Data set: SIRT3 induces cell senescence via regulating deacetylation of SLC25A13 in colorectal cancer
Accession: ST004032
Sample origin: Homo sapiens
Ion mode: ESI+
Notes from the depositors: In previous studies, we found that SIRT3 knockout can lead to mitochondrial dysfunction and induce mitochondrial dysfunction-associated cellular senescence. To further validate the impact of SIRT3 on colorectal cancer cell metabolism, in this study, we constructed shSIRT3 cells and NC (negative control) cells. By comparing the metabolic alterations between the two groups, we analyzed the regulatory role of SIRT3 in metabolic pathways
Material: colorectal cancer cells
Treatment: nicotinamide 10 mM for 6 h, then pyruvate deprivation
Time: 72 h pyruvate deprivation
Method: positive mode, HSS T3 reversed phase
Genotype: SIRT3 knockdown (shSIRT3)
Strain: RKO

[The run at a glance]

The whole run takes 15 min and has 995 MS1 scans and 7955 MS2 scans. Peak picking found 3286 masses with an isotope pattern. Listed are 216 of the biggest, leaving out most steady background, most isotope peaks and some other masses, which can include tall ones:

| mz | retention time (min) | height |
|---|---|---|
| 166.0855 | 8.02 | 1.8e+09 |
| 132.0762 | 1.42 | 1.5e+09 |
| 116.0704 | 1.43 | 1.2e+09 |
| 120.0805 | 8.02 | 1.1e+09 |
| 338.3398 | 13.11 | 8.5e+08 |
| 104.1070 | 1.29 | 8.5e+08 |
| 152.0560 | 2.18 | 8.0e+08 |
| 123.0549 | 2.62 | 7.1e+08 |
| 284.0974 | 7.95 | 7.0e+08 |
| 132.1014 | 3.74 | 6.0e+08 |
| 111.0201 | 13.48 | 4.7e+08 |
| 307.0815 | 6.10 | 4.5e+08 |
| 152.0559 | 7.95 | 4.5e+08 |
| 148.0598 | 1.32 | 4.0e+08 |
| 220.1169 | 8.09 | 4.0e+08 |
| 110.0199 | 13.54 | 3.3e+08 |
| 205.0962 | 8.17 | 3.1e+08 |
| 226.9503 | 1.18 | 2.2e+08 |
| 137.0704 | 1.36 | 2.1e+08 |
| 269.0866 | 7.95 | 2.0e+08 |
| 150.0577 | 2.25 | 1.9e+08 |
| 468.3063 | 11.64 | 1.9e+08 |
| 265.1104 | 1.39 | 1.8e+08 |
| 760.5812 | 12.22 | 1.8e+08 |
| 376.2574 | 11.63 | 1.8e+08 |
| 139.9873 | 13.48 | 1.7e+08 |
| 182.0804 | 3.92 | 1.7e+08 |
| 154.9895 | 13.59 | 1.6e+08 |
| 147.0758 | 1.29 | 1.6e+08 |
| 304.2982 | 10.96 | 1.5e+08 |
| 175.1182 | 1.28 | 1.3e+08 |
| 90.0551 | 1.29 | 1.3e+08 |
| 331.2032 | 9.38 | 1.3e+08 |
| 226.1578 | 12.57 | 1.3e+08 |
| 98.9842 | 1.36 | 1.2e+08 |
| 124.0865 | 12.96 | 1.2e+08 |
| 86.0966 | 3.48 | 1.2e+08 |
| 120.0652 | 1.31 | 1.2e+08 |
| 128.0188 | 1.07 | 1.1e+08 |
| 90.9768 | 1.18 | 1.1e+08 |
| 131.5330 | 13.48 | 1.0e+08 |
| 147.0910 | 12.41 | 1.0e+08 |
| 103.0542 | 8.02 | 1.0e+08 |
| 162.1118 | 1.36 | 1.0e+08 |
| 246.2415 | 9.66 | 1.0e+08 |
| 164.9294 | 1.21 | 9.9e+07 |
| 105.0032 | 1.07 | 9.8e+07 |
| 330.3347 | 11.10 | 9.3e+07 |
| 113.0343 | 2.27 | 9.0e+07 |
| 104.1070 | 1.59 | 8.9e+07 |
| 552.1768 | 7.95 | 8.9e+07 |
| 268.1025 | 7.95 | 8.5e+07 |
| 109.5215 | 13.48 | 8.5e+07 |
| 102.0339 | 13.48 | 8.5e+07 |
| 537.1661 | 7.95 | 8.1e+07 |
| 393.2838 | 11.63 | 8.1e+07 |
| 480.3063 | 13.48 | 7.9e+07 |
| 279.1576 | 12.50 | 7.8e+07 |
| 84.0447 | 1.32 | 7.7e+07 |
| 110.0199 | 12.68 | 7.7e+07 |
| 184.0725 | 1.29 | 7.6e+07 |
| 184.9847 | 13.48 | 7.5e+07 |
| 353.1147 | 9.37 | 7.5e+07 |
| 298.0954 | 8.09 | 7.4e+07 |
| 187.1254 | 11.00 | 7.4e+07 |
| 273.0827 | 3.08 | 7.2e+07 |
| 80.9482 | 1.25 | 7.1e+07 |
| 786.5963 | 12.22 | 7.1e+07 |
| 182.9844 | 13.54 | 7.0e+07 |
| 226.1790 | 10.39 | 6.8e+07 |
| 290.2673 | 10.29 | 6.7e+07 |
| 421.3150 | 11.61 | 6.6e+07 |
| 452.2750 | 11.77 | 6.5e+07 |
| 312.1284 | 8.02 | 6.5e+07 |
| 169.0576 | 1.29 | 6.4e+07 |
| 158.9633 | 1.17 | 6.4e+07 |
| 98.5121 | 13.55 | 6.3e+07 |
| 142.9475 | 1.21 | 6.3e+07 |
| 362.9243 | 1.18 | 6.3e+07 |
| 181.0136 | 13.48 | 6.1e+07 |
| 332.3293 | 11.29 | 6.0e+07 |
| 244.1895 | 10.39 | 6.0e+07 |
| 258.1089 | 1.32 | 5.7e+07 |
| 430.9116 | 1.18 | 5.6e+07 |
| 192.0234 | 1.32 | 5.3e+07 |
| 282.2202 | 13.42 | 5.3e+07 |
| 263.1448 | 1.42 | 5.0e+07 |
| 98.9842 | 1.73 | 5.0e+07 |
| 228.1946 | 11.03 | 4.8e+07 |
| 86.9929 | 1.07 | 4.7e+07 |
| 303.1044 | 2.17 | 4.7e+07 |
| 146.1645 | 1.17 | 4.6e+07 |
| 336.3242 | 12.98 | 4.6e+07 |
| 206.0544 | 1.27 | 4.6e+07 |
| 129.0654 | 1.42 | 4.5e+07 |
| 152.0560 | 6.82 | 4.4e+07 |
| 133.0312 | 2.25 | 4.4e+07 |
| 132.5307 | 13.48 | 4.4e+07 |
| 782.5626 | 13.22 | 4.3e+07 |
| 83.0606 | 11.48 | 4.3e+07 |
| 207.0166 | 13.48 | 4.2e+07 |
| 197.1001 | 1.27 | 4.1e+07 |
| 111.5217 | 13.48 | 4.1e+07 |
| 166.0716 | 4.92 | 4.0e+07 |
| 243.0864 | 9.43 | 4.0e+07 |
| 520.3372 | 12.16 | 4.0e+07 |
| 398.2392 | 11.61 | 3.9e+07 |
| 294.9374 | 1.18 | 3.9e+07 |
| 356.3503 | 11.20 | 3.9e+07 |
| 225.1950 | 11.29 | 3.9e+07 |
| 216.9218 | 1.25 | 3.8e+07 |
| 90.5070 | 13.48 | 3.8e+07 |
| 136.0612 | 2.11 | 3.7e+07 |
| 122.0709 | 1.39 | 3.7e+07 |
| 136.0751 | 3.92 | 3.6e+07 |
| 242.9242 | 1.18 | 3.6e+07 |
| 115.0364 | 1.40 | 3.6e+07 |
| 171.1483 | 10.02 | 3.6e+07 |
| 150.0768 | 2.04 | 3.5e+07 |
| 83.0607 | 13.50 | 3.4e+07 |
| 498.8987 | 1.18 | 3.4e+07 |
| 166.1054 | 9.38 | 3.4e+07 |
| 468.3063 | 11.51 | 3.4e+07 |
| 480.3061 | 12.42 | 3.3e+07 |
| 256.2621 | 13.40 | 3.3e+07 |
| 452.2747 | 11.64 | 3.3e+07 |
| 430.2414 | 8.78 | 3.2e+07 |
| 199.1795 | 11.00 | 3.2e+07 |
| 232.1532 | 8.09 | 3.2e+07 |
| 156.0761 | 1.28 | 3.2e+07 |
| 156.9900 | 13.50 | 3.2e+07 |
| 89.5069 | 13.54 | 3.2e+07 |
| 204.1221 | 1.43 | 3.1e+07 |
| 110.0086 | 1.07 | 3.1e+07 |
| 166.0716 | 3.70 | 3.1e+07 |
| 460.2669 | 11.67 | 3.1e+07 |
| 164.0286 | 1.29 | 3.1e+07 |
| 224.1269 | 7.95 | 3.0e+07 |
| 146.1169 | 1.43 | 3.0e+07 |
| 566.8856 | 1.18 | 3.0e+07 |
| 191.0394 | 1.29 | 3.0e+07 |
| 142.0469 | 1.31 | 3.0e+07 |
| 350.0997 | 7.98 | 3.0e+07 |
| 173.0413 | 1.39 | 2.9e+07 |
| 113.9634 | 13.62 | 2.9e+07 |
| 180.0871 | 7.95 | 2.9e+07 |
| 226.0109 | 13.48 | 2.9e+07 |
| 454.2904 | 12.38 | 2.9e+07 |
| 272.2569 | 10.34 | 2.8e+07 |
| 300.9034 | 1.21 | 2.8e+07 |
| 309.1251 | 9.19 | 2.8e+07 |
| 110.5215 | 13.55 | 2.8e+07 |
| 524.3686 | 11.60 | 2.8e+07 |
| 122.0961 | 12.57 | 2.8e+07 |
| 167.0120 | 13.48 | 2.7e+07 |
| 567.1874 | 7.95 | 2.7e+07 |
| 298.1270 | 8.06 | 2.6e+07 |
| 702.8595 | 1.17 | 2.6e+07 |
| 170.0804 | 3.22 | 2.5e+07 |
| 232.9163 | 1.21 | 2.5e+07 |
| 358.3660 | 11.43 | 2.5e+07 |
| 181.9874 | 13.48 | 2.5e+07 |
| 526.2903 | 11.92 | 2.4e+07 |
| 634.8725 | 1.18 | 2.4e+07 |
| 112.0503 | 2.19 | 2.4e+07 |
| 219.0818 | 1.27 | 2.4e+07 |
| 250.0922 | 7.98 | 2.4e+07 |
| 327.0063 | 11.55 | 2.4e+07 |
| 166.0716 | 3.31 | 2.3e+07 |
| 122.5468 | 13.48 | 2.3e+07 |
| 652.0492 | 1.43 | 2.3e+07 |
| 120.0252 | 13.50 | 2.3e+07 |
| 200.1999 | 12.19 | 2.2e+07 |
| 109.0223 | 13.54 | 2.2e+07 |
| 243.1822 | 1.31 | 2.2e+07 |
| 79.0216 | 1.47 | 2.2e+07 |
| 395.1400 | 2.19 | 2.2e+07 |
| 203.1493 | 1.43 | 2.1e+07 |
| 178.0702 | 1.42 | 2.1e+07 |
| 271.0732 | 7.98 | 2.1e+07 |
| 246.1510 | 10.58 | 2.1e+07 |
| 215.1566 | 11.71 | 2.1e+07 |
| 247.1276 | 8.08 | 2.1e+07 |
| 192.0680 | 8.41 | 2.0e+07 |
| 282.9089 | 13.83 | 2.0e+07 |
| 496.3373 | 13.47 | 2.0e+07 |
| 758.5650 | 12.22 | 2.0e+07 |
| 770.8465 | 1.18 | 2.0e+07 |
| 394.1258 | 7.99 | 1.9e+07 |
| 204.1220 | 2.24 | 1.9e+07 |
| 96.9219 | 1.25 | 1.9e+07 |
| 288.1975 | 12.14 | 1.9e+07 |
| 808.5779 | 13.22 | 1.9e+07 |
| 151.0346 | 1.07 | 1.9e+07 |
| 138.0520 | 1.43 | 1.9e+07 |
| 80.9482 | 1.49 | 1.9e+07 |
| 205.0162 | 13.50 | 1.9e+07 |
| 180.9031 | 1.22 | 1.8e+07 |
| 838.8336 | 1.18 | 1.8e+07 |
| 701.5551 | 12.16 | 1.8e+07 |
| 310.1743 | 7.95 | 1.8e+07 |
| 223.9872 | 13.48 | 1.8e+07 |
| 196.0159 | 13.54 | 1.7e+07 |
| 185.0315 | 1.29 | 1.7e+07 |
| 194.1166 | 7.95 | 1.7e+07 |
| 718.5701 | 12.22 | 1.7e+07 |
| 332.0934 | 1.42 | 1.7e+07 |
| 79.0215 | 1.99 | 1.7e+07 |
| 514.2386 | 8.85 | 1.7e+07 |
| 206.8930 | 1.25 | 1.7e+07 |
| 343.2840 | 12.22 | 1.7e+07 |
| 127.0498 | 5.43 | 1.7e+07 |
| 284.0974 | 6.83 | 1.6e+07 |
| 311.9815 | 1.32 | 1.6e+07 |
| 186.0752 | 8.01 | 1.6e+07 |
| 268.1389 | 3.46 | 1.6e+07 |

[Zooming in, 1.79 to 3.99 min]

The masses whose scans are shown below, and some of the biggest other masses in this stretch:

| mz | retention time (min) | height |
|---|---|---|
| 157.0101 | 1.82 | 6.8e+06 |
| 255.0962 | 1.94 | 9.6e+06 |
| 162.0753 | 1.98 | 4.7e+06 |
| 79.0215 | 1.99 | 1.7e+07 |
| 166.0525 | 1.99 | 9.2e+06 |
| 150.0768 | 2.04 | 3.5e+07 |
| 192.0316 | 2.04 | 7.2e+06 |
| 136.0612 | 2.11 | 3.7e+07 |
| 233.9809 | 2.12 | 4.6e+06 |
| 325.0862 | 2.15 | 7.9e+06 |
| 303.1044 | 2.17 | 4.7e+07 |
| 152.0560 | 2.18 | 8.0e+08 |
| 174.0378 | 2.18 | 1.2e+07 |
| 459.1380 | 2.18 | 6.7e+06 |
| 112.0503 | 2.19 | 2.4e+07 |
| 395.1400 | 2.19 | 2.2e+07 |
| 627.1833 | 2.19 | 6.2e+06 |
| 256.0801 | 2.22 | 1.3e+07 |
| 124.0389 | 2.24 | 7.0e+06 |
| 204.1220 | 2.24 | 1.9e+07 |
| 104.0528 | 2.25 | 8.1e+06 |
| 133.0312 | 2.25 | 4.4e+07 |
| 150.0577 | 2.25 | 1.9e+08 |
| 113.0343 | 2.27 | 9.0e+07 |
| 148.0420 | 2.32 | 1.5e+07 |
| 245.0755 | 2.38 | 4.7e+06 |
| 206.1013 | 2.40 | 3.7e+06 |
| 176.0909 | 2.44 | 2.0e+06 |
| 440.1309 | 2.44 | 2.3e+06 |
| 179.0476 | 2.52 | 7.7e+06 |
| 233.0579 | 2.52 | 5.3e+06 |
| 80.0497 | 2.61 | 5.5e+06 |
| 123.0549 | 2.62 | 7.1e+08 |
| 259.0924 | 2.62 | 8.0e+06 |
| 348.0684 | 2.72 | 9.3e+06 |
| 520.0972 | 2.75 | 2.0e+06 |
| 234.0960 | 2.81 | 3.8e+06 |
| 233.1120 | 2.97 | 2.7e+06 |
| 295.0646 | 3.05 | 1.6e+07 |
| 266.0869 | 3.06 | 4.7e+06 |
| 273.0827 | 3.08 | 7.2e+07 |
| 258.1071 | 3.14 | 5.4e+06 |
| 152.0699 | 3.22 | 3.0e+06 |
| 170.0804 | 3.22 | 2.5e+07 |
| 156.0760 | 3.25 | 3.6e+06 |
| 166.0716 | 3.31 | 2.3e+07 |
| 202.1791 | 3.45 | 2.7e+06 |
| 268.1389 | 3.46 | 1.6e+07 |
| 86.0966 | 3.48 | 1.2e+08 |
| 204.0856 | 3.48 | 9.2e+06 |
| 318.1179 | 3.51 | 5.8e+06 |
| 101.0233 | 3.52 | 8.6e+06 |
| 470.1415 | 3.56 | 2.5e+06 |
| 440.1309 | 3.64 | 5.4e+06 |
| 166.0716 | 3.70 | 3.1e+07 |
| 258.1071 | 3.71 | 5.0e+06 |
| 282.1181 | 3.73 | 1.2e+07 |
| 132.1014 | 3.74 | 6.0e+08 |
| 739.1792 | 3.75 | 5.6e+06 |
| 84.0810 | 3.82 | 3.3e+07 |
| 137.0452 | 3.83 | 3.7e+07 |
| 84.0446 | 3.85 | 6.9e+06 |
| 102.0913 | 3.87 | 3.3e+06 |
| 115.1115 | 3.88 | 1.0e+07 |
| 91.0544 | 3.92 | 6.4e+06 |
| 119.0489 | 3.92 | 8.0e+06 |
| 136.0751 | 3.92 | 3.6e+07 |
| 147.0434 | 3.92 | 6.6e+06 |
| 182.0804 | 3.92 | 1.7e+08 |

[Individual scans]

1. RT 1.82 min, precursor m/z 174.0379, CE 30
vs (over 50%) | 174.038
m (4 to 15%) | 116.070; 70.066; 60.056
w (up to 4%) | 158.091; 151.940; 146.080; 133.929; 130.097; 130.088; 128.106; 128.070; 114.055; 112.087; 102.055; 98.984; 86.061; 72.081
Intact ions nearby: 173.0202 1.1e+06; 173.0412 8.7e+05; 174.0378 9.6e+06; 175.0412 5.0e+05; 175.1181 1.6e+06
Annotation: Tentative composition C5H5N5NaO+. Another ion of the same compound would help confirm this.

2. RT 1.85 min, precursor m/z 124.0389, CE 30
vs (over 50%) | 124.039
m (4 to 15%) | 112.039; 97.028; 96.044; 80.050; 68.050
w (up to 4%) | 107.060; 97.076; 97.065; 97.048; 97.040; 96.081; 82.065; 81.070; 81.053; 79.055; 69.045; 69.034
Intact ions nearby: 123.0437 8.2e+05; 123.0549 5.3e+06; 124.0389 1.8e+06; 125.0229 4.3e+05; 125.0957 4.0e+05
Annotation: Tentative composition C6H6NO2+. Estimated probability 0.61.
Peaks: 68.050 C4H6N+ (loss of C2O2) | 69.034 C4H5O+ (loss of C2HNO) | 80.050 C5H6N+ (loss of CO2) | 96.044 C5H6NO+ (loss of CO) | 97.028 C5H5O2+ (loss of HCN) | 124.039 precursor

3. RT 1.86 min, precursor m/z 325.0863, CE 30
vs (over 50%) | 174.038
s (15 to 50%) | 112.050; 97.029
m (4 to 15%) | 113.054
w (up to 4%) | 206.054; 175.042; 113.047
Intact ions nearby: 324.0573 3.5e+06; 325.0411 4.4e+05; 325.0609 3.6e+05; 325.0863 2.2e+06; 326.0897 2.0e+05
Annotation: Elutes with scan 1, and the two masses fit one molecule, C5H5N5O, as [M+Na]+ there and [2M+Na]+ here. That would make the ion C10H10N10NaO2+.
Peaks: 112.050 C4H6N3O+ | 174.038 C5H5N5NaO+

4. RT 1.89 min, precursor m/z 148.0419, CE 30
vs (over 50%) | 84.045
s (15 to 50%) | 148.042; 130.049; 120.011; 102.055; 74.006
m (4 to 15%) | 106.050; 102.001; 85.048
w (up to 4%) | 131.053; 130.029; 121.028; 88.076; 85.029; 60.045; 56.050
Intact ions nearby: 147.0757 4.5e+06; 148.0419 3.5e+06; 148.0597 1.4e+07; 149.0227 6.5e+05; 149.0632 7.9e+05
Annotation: Tentative composition C5H10NO2S+. Estimated probability 0.83. The spectrum may be mixed.
Peaks: 74.006 C2H4NS+ (loss of C3H6O2) | 84.045 C4H6NO+ (loss of CH4OS) | 102.001 C3H4NOS+ (loss of C2H6O) | 102.055 C4H8NO2+ (loss of CH2S) | 120.011 C3H6NO2S+ (loss of C2H4) | 148.042 precursor

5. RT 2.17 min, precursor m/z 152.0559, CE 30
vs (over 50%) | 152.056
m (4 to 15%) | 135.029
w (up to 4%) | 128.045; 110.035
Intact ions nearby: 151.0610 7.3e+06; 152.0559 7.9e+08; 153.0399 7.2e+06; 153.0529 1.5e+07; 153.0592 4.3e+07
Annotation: This mass peaks at the same time as that of scan 1, and together they fit one molecule, C5H5N5O, as [M+Na]+ there and [M+H]+ here. The ion is then C5H6N5O+.
Peaks: 110.035 C4H4N3O+ (loss of CH2N2) | 135.029 C5H3N4O+ (loss of NH3) | 152.056 precursor

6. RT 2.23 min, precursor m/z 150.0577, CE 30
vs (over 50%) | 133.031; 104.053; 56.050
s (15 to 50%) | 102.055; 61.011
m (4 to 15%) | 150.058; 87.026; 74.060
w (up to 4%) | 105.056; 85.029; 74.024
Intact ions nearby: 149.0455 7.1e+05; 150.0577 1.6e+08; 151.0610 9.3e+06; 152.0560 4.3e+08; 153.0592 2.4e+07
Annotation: Level 2: Methionine | C5H11NO2S | [M+H]+ | C(CSC)C(N)C(=O)O. Compound class: Organic acids and derivatives / Carboxylic acids and derivatives.
Peaks: 56.050 C3H6N+ (loss of C2H6O2S) | 61.011 C2H5S+ (loss of C3H7NO2) | 74.024 C2H4NO2+ (loss of C3H8S) | 74.060 C3H8NO+ (loss of C2H4OS) | 85.029 C4H5O2+ | 87.026 C4H7S+ (loss of CH5NO2) | 102.055 C4H8NO2+ (loss of CH4S) | 104.053 C4H10NS+ (loss of CH2O2) | 133.031 C5H9O2S+ (loss of NH3) | 150.058 precursor

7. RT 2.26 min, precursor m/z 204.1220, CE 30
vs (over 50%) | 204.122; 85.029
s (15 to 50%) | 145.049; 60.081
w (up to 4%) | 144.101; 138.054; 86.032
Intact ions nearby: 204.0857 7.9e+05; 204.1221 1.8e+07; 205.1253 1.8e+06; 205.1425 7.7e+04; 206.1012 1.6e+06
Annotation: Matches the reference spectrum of Acetylcarnitine. Formula C9H18NO4, ion [M]+, structure CC(=O)OC(CC(=O)O)C[N+](C)(C)C. In shorthand, CAR 2:0. Class: Lipids and lipid-like molecules / Fatty Acyls.
Peaks: 60.081 C3H10N+ protonated trimethylamine | 85.029 C4H5O2+ acylcarnitine marker | 144.101 C7H14NO2+ (loss of C2H4O2) | 145.049 C6H9O4+ from *CC(CC(=O)O)OC(C)=O | 204.122 precursor

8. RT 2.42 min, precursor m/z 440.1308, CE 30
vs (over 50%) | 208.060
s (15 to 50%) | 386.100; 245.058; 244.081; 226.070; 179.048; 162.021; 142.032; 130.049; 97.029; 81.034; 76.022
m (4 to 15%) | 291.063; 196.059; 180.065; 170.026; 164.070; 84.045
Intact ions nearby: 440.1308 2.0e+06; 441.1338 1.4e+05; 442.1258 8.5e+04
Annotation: C15H26N3O10S+; most likely C15H25N3O10S as [M+H]+. No structure assigned. Estimated probability 0.96. Likely class: Carboxylic acids and derivatives.
Peaks: 76.022 C2H6NS+ | 81.034 C5H5O+ | 84.045 C4H6NO+ | 97.029 C5H5O2+ | 130.049 C5H8NO3+ | 142.032 C6H8NOS+ | 162.021 C5H8NO3S+ | 164.070 C9H10NO2+ | 170.026 C7H8NO2S+ | 179.048 C5H11N2O3S+ | 180.065 C9H10NO3+ | 196.059 C9H10NO4+ | 208.060 C10H10NO4+ | 226.070 C10H12NO5+ | 244.081 C10H14NO6+ | 245.058 C9H13N2O4S+ | 386.100 C15H20N3O7S+ (loss of 3 H2O)
Structure candidates for C15H25N3O10S [M+H]+, most likely first: O=C(O)CNC(=O)C(CS)NC(=O)CCC(NCC1(O)OCC(O)C1O)C(=O)O (in silico), p=0.05 | O=CC(NC(CCC(=O)NC(CS)C(=O)NCC(=O)O)C(=O)O)C(O)C(O)CO (in silico), p=0.04 | O=CC(O)C(O)C(O)CNC(CCC(=O)NC(CS)C(=O)NCC(=O)O)C(=O)O (in silico), p=0.03 | other, p=0.88

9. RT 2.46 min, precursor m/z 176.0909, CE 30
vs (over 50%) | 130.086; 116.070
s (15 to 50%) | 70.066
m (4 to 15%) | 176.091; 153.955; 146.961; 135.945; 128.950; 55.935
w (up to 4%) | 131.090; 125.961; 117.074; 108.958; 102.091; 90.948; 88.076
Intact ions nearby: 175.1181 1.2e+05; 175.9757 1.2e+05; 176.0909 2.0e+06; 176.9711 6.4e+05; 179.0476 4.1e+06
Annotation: C7H14NO4+; most likely C7H13NO4 as [M+H]+. No structure assigned. Estimated probability 0.99. Likely class: Carboxylic acids and derivatives.
Peaks: 70.066 C4H8N+ | 116.070 C5H10NO2+ (loss of C2H4O2) | 130.086 C6H12NO2+ (loss of CH2O2) | 176.091 precursor
Structure candidates for C7H13NO4 [M+H]+, most likely first: CC(CC(=O)O)NC(C)C(=O)O, p=0.10 | 2-[(1-methoxy-1-oxopropan-2-yl)amino]propanoic acid, COC(=O)C(C)NC(C)C(=O)O (in silico), p=0.04 | other, p=0.86

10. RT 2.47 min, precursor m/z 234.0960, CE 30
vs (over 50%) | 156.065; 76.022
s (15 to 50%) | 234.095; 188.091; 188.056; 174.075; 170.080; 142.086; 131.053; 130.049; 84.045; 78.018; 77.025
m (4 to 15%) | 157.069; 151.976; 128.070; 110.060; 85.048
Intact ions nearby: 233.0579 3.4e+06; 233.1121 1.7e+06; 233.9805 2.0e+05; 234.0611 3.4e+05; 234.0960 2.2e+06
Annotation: C9H16NO6+; most likely C9H15NO6 as [M+H]+. No structure assigned. Estimated probability 0.96. Likely class: Carboxylic acids and derivatives.
Peaks: 78.018 CH4NO3+ | 84.045 C4H6NO+ | 110.060 C6H8NO+ | 128.070 C6H10NO2+ | 130.049 C5H8NO3+ | 142.086 C7H12NO2+ (loss of C2H4O4) | 156.065 C7H10NO3+ (loss of C2H6O3) | 170.080 C8H12NO3+ (loss of CH2O2 + H2O) | 174.075 C7H12NO4+ (loss of C2H4O2) | 188.056 C7H10NO5+ (loss of C2H6O) | 188.091 C8H14NO4+ (loss of CH2O2) | 234.095 precursor
Structure candidates for C9H15NO6 [M+H]+, most likely first: COC(=O)C(C)NC(CCC(=O)O)C(=O)O (in silico), p=0.19 | other, p=0.81

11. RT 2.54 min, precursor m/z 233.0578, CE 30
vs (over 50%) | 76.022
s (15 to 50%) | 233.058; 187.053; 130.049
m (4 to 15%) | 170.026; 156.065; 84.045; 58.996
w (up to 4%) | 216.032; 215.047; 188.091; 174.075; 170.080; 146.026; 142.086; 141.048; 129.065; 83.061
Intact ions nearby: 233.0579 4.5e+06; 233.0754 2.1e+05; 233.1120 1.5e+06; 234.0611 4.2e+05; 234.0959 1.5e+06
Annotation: The ion is C8H13N2O4S+. Estimated probability 1.00. Likely class: Carboxylic acids and derivatives.
Peaks: 58.996 C2H3S+ | 76.022 C2H6NS+ | 84.045 C4H6NO+ | 130.049 C5H8NO3+ | 156.065 C7H10NO3+ (loss of CH3NOS) | 170.026 C7H8NO2S+ (loss of CH5NO2) | 187.053 C7H11N2O2S+ (loss of CH2O2) | 233.058 precursor

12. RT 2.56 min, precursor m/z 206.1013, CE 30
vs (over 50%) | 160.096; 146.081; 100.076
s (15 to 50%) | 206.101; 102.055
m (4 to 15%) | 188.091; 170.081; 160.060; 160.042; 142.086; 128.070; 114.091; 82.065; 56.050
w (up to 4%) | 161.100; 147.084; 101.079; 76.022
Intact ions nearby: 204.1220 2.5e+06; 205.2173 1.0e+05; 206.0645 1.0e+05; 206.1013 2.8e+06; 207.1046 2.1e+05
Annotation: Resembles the [M+H]+ spectrum of a known compound (CC(O)CNC(CO)C(=O)O, m/z 164.0917); the precursor differs by +C2H2O. Formula C8H15NO5, [M+H]+. Most simply an acetyl group added, position undetermined. The formula is firmer than the structure.
Peaks: 56.050 C3H6N+ | 82.065 C5H8N+ | 100.076 C5H10NO+ | 102.055 C4H8NO2+ | 114.091 C6H12NO+ (loss of C2H4O4) | 128.070 C6H10NO2+ (loss of C2H6O3) | 142.086 C7H12NO2+ (loss of CH2O2 + H2O) | 146.081 C6H12NO3+ (loss of C2H4O2) | 160.096 C7H14NO3+ (loss of CH2O2) | 170.081 C8H12NO3+ (loss of 2 H2O) | 188.091 C8H14NO4+ (loss of H2O) | 206.101 precursor

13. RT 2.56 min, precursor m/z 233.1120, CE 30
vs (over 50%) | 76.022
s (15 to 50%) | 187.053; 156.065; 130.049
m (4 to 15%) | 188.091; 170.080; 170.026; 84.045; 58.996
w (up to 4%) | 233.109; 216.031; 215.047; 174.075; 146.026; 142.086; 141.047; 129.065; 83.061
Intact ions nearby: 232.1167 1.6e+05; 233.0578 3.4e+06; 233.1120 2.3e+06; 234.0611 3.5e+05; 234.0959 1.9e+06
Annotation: The ion is C9H17N2O5+. A better scan would help confirm this. Some main peaks are unassigned, so the spectrum may be mixed. The spectrum may be mixed.

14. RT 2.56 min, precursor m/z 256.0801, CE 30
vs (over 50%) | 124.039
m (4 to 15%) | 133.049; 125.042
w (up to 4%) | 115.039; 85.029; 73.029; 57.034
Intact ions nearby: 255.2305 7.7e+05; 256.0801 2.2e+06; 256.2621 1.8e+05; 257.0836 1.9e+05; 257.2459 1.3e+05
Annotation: Likely ribosylnicotinic acid, O=C([O-])c1ccc[n+](C2OC(CO)C(O)C2O)c1 (C11H14NO6, [M]+). Estimated probability 0.83. Likely class: Organooxygen compounds.
Peaks: 124.039 C6H6NO2+ from *[n+]1cccc(C(=O)[O-])c1 | 133.049 C5H9O4+ from *C1OC(CO)C(O)C1O
Structure candidates for C11H13NO6 [M]+, most likely first: ribosylnicotinic acid, O=C([O-])c1ccc[n+](C2OC(CO)C(O)C2O)c1, p=0.83 | other, p=0.17

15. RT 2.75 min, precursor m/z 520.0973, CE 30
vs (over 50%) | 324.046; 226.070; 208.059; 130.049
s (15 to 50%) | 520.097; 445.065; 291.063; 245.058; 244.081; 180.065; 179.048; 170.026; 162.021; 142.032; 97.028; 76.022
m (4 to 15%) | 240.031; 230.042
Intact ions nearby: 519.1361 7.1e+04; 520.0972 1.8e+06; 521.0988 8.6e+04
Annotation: Low-mass fragments fit 130.049 C5H8NO3+, 97.028 C5H5O2+.

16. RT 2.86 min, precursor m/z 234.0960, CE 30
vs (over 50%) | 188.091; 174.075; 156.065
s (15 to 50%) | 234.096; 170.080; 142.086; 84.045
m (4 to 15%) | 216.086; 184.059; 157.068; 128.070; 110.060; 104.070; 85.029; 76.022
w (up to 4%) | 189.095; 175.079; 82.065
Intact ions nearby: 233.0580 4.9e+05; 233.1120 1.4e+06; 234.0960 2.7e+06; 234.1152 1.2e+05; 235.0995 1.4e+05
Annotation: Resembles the [M+H]+ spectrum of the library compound (CC(NC(CCC(=O)O)C(=O)O)C(=O)O, m/z 220.0816); the precursor differs by +CH2. Formula C9H15NO6, [M+H]+. The link is tentative.
Peaks: 82.065 C5H8N+ | 84.045 C4H6NO+ | 85.029 C4H5O2+ | 104.070 C4H10NO2+ | 110.060 C6H8NO+ | 128.070 C6H10NO2+ | 142.086 C7H12NO2+ (loss of C2H4O4) | 156.065 C7H10NO3+ (loss of C2H6O3) | 170.080 C8H12NO3+ (loss of CH2O2 + H2O) | 174.075 C7H12NO4+ (loss of C2H4O2) | 184.059 C8H10NO4+ | 188.091 C8H14NO4+ (loss of CH2O2) | 216.086 C9H14NO5+ (loss of H2O) | 234.096 precursor

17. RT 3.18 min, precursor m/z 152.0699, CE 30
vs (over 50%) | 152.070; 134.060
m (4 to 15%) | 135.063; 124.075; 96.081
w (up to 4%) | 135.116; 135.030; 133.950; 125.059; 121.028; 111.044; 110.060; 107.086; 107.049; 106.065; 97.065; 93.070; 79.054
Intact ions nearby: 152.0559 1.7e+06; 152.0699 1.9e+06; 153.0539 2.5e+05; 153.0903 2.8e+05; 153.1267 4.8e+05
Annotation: The ion is C8H10NO2+. Estimated probability 1.00.
Peaks: 96.081 C6H10N+ (loss of C2O2) | 124.075 C7H10NO+ (loss of CO) | 134.060 C8H8NO+ (loss of H2O) | 152.070 precursor

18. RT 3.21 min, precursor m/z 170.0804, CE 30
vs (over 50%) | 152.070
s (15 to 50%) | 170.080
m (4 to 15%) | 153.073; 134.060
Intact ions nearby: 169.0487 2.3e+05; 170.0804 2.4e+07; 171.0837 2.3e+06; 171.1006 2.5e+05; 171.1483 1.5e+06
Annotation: Best structure, with high confidence: pyridoxine, Cc1ncc(CO)c(CO)c1O (C8H11NO3, [M+H]+). Estimated probability 0.90. Likely class: Pyridines and derivatives.
Peaks: 134.060 C8H8NO+ (loss of 2 H2O) | 152.070 C8H10NO2+ (loss of H2O) | 170.080 precursor
Structure candidates for C8H11NO3 [M+H]+, most likely first: pyridoxine, Cc1ncc(CO)c(CO)c1O, p=0.90 | other, p=0.10

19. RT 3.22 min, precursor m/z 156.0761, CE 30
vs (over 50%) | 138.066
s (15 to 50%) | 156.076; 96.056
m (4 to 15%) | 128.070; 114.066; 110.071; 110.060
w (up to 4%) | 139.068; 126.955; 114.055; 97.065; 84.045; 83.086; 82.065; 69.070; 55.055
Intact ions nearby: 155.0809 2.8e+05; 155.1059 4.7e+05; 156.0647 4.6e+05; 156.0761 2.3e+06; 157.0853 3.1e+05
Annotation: C6H10N3O2+; most likely C6H9N3O2 as [M+H]+. No structure assigned. Estimated probability 0.96.
Peaks: 96.056 C4H6N3+ (loss of C2H4O2) | 110.071 C5H8N3+ (loss of CH2O2) | 114.066 C4H8N3O+ (loss of C2H2O) | 138.066 C6H8N3O+ (loss of H2O) | 156.076 precursor
Structure candidates for C6H9N3O2 [M+H]+, most likely first: 3-(2-amino-1H-imidazol-5-yl)propanoic acid, Nc1ncc(CCC(=O)O)[nH]1, p=0.22 | other, p=0.78

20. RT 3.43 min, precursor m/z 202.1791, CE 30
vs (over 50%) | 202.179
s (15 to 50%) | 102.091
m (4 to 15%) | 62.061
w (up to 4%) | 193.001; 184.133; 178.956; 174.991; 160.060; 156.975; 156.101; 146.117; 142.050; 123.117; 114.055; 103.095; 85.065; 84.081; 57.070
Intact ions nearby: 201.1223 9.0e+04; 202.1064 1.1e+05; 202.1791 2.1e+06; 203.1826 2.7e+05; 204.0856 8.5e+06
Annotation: [M+H]+, C11H23NO2, C1C(O)CC(C)(C)N(CCO)C1(C)C, 4-Hydroxy-1-(2-hydroxyethyl)-2,2,6,6-tetramethylpiperidine [level 2].
Peaks: 62.061 C2H8NO+ | 84.081 C5H10N+ tetrahydropyridinium (piperidine type) | 85.065 C5H9O+ | 102.091 C5H12NO+ | 123.117 C9H15+ | 146.117 C7H16NO2+ (loss of C4H8) | 202.179 precursor

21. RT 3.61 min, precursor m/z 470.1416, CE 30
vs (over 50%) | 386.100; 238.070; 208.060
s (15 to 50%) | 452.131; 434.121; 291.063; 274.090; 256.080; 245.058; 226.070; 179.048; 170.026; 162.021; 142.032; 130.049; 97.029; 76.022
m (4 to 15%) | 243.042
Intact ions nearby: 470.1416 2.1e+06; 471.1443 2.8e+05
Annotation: C16H28N3O11S+; most likely C16H27N3O11S as [M+H]+. No structure assigned. Estimated probability 0.92. Likely class: Carboxylic acids and derivatives.
Peaks: 76.022 C2H6NS+ | 97.029 C5H5O2+ | 130.049 C5H8NO3+ | 142.032 C6H8NOS+ | 162.021 C5H8NO3S+ | 170.026 C7H8NO2S+ | 179.048 C5H11N2O3S+ | 208.060 C10H10NO4+ | 226.070 C10H12NO5+ | 238.070 C11H12NO5+ | 256.080 C11H14NO6+ | 434.121 C16H24N3O9S+ (loss of 2 H2O) | 452.131 C16H26N3O10S+ (loss of H2O)
Structure candidates for C16H27N3O11S [M+H]+, most likely first: O=C(O)CNC(=O)C(CS)NC(=O)CCC(NCC(=O)C(O)C(O)C(O)CO)C(=O)O (in silico), p=0.07 | O=CC(NC(CCC(=O)NC(CS)C(=O)NCC(=O)O)C(=O)O)C(O)C(O)C(O)CO (in silico), p=0.06 | other, p=0.87

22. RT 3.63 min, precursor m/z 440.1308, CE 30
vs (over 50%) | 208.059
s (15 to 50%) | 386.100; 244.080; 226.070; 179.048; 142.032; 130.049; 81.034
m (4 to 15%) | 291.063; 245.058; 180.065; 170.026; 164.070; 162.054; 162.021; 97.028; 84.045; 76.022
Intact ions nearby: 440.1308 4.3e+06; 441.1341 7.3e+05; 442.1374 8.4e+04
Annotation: C15H26N3O10S+; most likely C15H25N3O10S as [M+H]+. No structure assigned. Estimated probability 0.96. Likely class: Carboxylic acids and derivatives.
Peaks: 76.022 C2H6NS+ | 81.034 C5H5O+ | 84.045 C4H6NO+ | 97.028 C5H5O2+ | 130.049 C5H8NO3+ | 142.032 C6H8NOS+ | 162.021 C5H8NO3S+ | 162.054 C9H8NO2+ | 164.070 C9H10NO2+ | 170.026 C7H8NO2S+ | 180.065 C9H10NO3+ | 208.059 C10H10NO4+ | 226.070 C10H12NO5+ | 244.080 C10H14NO6+ | 245.058 C9H13N2O4S+
Structure candidates for C15H25N3O10S [M+H]+, most likely first: O=C(O)CNC(=O)C(CS)NC(=O)CCC(NCC1(O)OCC(O)C1O)C(=O)O (in silico), p=0.05 | O=CC(NC(CCC(=O)NC(CS)C(=O)NCC(=O)O)C(=O)O)C(O)C(O)CO (in silico), p=0.04 | O=CC(O)C(O)C(O)CNC(CCC(=O)NC(CS)C(=O)NCC(=O)O)C(=O)O (in silico), p=0.03 | other, p=0.88

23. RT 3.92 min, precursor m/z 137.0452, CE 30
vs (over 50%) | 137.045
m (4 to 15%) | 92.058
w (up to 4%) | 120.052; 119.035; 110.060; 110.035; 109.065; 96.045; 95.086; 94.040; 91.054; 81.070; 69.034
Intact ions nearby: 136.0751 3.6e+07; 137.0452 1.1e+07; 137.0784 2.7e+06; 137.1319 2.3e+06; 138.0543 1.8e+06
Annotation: C5H5N4O+; most likely C5H4N4O as [M+H]+. No structure assigned.

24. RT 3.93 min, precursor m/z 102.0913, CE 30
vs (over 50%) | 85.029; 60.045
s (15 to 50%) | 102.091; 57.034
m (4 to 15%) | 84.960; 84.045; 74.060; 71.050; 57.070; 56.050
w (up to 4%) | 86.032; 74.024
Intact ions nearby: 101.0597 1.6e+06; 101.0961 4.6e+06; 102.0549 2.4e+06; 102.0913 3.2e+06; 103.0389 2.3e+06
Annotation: The ion is C5H12NO+.

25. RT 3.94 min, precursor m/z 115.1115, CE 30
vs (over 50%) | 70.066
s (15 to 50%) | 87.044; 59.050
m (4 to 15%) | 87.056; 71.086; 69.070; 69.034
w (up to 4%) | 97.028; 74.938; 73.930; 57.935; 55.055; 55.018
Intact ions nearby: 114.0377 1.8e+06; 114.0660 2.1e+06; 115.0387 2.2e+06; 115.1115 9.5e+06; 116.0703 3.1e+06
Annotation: Losses from the precursor: C4H8 to 59.050. Low-mass fragments fit 71.086 C5H11+, 70.066 C4H8N+. Commonly read as 70.066 (proline immonium), though other structures fit.

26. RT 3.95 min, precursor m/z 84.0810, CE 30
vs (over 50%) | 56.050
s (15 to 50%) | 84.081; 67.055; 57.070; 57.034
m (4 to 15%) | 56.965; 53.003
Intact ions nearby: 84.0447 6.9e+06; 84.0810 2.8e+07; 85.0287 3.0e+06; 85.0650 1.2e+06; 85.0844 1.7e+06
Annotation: C5H10N+; most likely C5H9N as [M+H]+. No structure assigned. Estimated probability 0.72.
Peaks: 56.050 C3H6N+ (loss of C2H4) | 57.070 C4H9+ (loss of HCN) | 67.055 C5H7+ (loss of NH3) | 84.081 precursor
Structure candidates for C5H9N [M+H]+, most likely first: Pentanenitrile, CCCCC#N, p=0.31 | 2-methyl-3-methylideneazetidine, C=C1CNC1C, p=0.04 | other, p=0.65

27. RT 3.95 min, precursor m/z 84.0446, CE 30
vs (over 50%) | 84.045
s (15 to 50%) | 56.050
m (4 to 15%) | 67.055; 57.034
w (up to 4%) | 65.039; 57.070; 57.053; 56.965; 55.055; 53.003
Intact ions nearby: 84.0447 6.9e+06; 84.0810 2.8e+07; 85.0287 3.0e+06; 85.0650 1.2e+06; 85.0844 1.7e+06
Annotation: C4H6NO+; most likely C4H5NO as [M+H]+. No structure assigned. Estimated probability 0.75. The spectrum may be mixed.
Peaks: 53.003 C3HO+ (loss of CH5N) | 56.050 C3H6N+ (loss of CO) | 57.034 C3H5O+ (loss of HCN) | 84.045 precursor

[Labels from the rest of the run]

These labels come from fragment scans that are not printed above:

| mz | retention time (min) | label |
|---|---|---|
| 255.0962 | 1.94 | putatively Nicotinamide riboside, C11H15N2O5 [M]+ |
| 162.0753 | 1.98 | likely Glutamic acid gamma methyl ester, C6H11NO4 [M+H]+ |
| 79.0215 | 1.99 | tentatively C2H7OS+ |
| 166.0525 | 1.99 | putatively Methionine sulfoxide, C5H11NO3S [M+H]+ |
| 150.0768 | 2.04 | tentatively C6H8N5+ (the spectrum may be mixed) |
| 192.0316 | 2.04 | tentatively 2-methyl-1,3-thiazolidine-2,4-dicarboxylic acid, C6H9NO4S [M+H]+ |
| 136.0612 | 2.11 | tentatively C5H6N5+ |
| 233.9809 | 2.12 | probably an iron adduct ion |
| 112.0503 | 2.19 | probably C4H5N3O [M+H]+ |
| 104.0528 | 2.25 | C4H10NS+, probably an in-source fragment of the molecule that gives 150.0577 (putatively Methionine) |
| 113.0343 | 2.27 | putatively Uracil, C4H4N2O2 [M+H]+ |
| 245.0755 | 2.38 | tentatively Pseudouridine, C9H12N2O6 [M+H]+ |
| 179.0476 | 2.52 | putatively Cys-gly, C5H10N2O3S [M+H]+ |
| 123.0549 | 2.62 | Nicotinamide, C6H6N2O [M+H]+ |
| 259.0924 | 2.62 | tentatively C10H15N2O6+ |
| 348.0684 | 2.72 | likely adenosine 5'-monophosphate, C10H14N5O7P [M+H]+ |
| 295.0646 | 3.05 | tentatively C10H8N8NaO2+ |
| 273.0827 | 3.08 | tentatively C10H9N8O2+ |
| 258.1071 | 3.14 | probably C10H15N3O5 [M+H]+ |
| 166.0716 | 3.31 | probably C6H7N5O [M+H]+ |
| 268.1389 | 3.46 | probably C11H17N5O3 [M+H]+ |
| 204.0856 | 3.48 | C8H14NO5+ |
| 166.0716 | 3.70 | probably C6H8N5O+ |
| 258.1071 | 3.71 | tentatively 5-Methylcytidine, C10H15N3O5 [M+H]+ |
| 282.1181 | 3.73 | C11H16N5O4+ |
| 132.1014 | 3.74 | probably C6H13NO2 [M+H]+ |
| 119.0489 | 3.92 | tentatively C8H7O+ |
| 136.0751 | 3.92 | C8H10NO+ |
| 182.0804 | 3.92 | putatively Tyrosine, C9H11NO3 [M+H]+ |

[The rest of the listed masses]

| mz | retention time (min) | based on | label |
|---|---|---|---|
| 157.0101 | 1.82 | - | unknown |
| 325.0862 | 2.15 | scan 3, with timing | probably [2M+Na]+ of the molecule that gives 152.0560 (C5H5N5O) |
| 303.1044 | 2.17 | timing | probably [2M+H]+ of the molecule that gives 152.0560 (C5H5N5O) |
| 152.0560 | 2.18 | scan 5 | C5H6N5O+, which with 174.0378, 303.1044 and 325.0862 fits [M+H]+ of C5H5N5O |
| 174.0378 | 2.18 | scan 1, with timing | probably [M+Na]+ of the molecule that gives 152.0560 (C5H5N5O) |
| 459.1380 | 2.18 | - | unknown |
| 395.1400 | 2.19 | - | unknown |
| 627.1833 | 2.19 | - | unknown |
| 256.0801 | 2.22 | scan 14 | likely ribosylnicotinic acid, C11H14NO6 [M]+ |
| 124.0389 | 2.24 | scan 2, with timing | C6H6NO2+, probably an in-source fragment of the molecule that gives 256.0801 (likely ribosylnicotinic acid) |
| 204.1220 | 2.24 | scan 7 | putatively Acetylcarnitine, C9H18NO4 [M]+ |
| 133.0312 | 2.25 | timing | probably [M+H-NH3]+ of the molecule that gives 150.0577 (putatively Methionine) |
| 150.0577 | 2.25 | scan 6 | putatively Methionine, C5H11NO2S [M+H]+ |
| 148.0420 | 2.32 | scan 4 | tentatively C5H10NO2S+ (the spectrum may be mixed) |
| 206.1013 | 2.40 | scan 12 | probably C8H15NO5 [M+H]+ |
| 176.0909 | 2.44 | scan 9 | probably C7H13NO4 [M+H]+ |
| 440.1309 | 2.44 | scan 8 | probably C15H25N3O10S [M+H]+ |
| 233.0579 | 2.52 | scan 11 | C8H13N2O4S+ |
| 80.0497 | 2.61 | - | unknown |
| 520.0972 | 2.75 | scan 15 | unknown |
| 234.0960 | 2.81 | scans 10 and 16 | probably C9H15NO6 [M+H]+ |
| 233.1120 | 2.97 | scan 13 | probably C9H17N2O5+ (the spectrum may be mixed) |
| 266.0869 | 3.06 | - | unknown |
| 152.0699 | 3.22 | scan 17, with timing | probably [M+H-H2O]+ of the molecule that gives 170.0804 (pyridoxine) |
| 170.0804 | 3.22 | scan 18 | pyridoxine, C8H11NO3 [M+H]+ |
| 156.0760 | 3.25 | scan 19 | probably C6H9N3O2 [M+H]+ |
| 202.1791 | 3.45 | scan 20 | putatively 4-Hydroxy-1-(2-hydroxyethyl)-2,2,6,6-tetramethylpiperidine, C11H23NO2 [M+H]+, usually a lab contaminant |
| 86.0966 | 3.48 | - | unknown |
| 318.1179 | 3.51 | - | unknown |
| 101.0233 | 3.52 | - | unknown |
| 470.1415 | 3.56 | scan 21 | probably C16H27N3O11S [M+H]+ |
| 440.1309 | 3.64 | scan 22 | probably C15H25N3O10S [M+H]+ |
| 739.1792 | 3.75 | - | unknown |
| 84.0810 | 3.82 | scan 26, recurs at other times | probably C5H9N [M+H]+ (perhaps background, or a peak's tail) |
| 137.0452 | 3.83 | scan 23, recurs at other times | probably C5H4N4O [M+H]+ (perhaps background, or a peak's tail) |
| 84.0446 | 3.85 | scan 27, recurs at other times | probably C4H5NO [M+H]+ (the spectrum may be mixed) (perhaps background, or a peak's tail) |
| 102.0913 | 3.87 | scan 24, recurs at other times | probably C5H12NO+ (perhaps background, or a peak's tail) |
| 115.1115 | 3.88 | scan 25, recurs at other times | unknown (perhaps background, or a peak's tail) |
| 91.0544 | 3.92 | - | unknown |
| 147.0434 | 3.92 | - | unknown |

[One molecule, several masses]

- At 2.18 min, 4 masses probably come from one molecule, C5H5N5O: 152.0560 [M+H]+, 174.0378 [M+Na]+, 303.1044 [2M+H]+ and 325.0862 [2M+Na]+.
- At 2.22 min, 2 masses probably come from one molecule, likely ribosylnicotinic acid (C11H14NO6): 256.0801 [M]+ and 124.0389 fragment.
- At 2.25 min, 3 masses probably come from one molecule, putatively Methionine (C5H11NO2S): 150.0577 [M+H]+, 133.0312 [M+H-NH3]+ and 104.0528 fragment.
- At 3.22 min, 2 masses probably come from one molecule, pyridoxine (C8H11NO3): 170.0804 [M+H]+ and 152.0699 [M+H-H2O]+.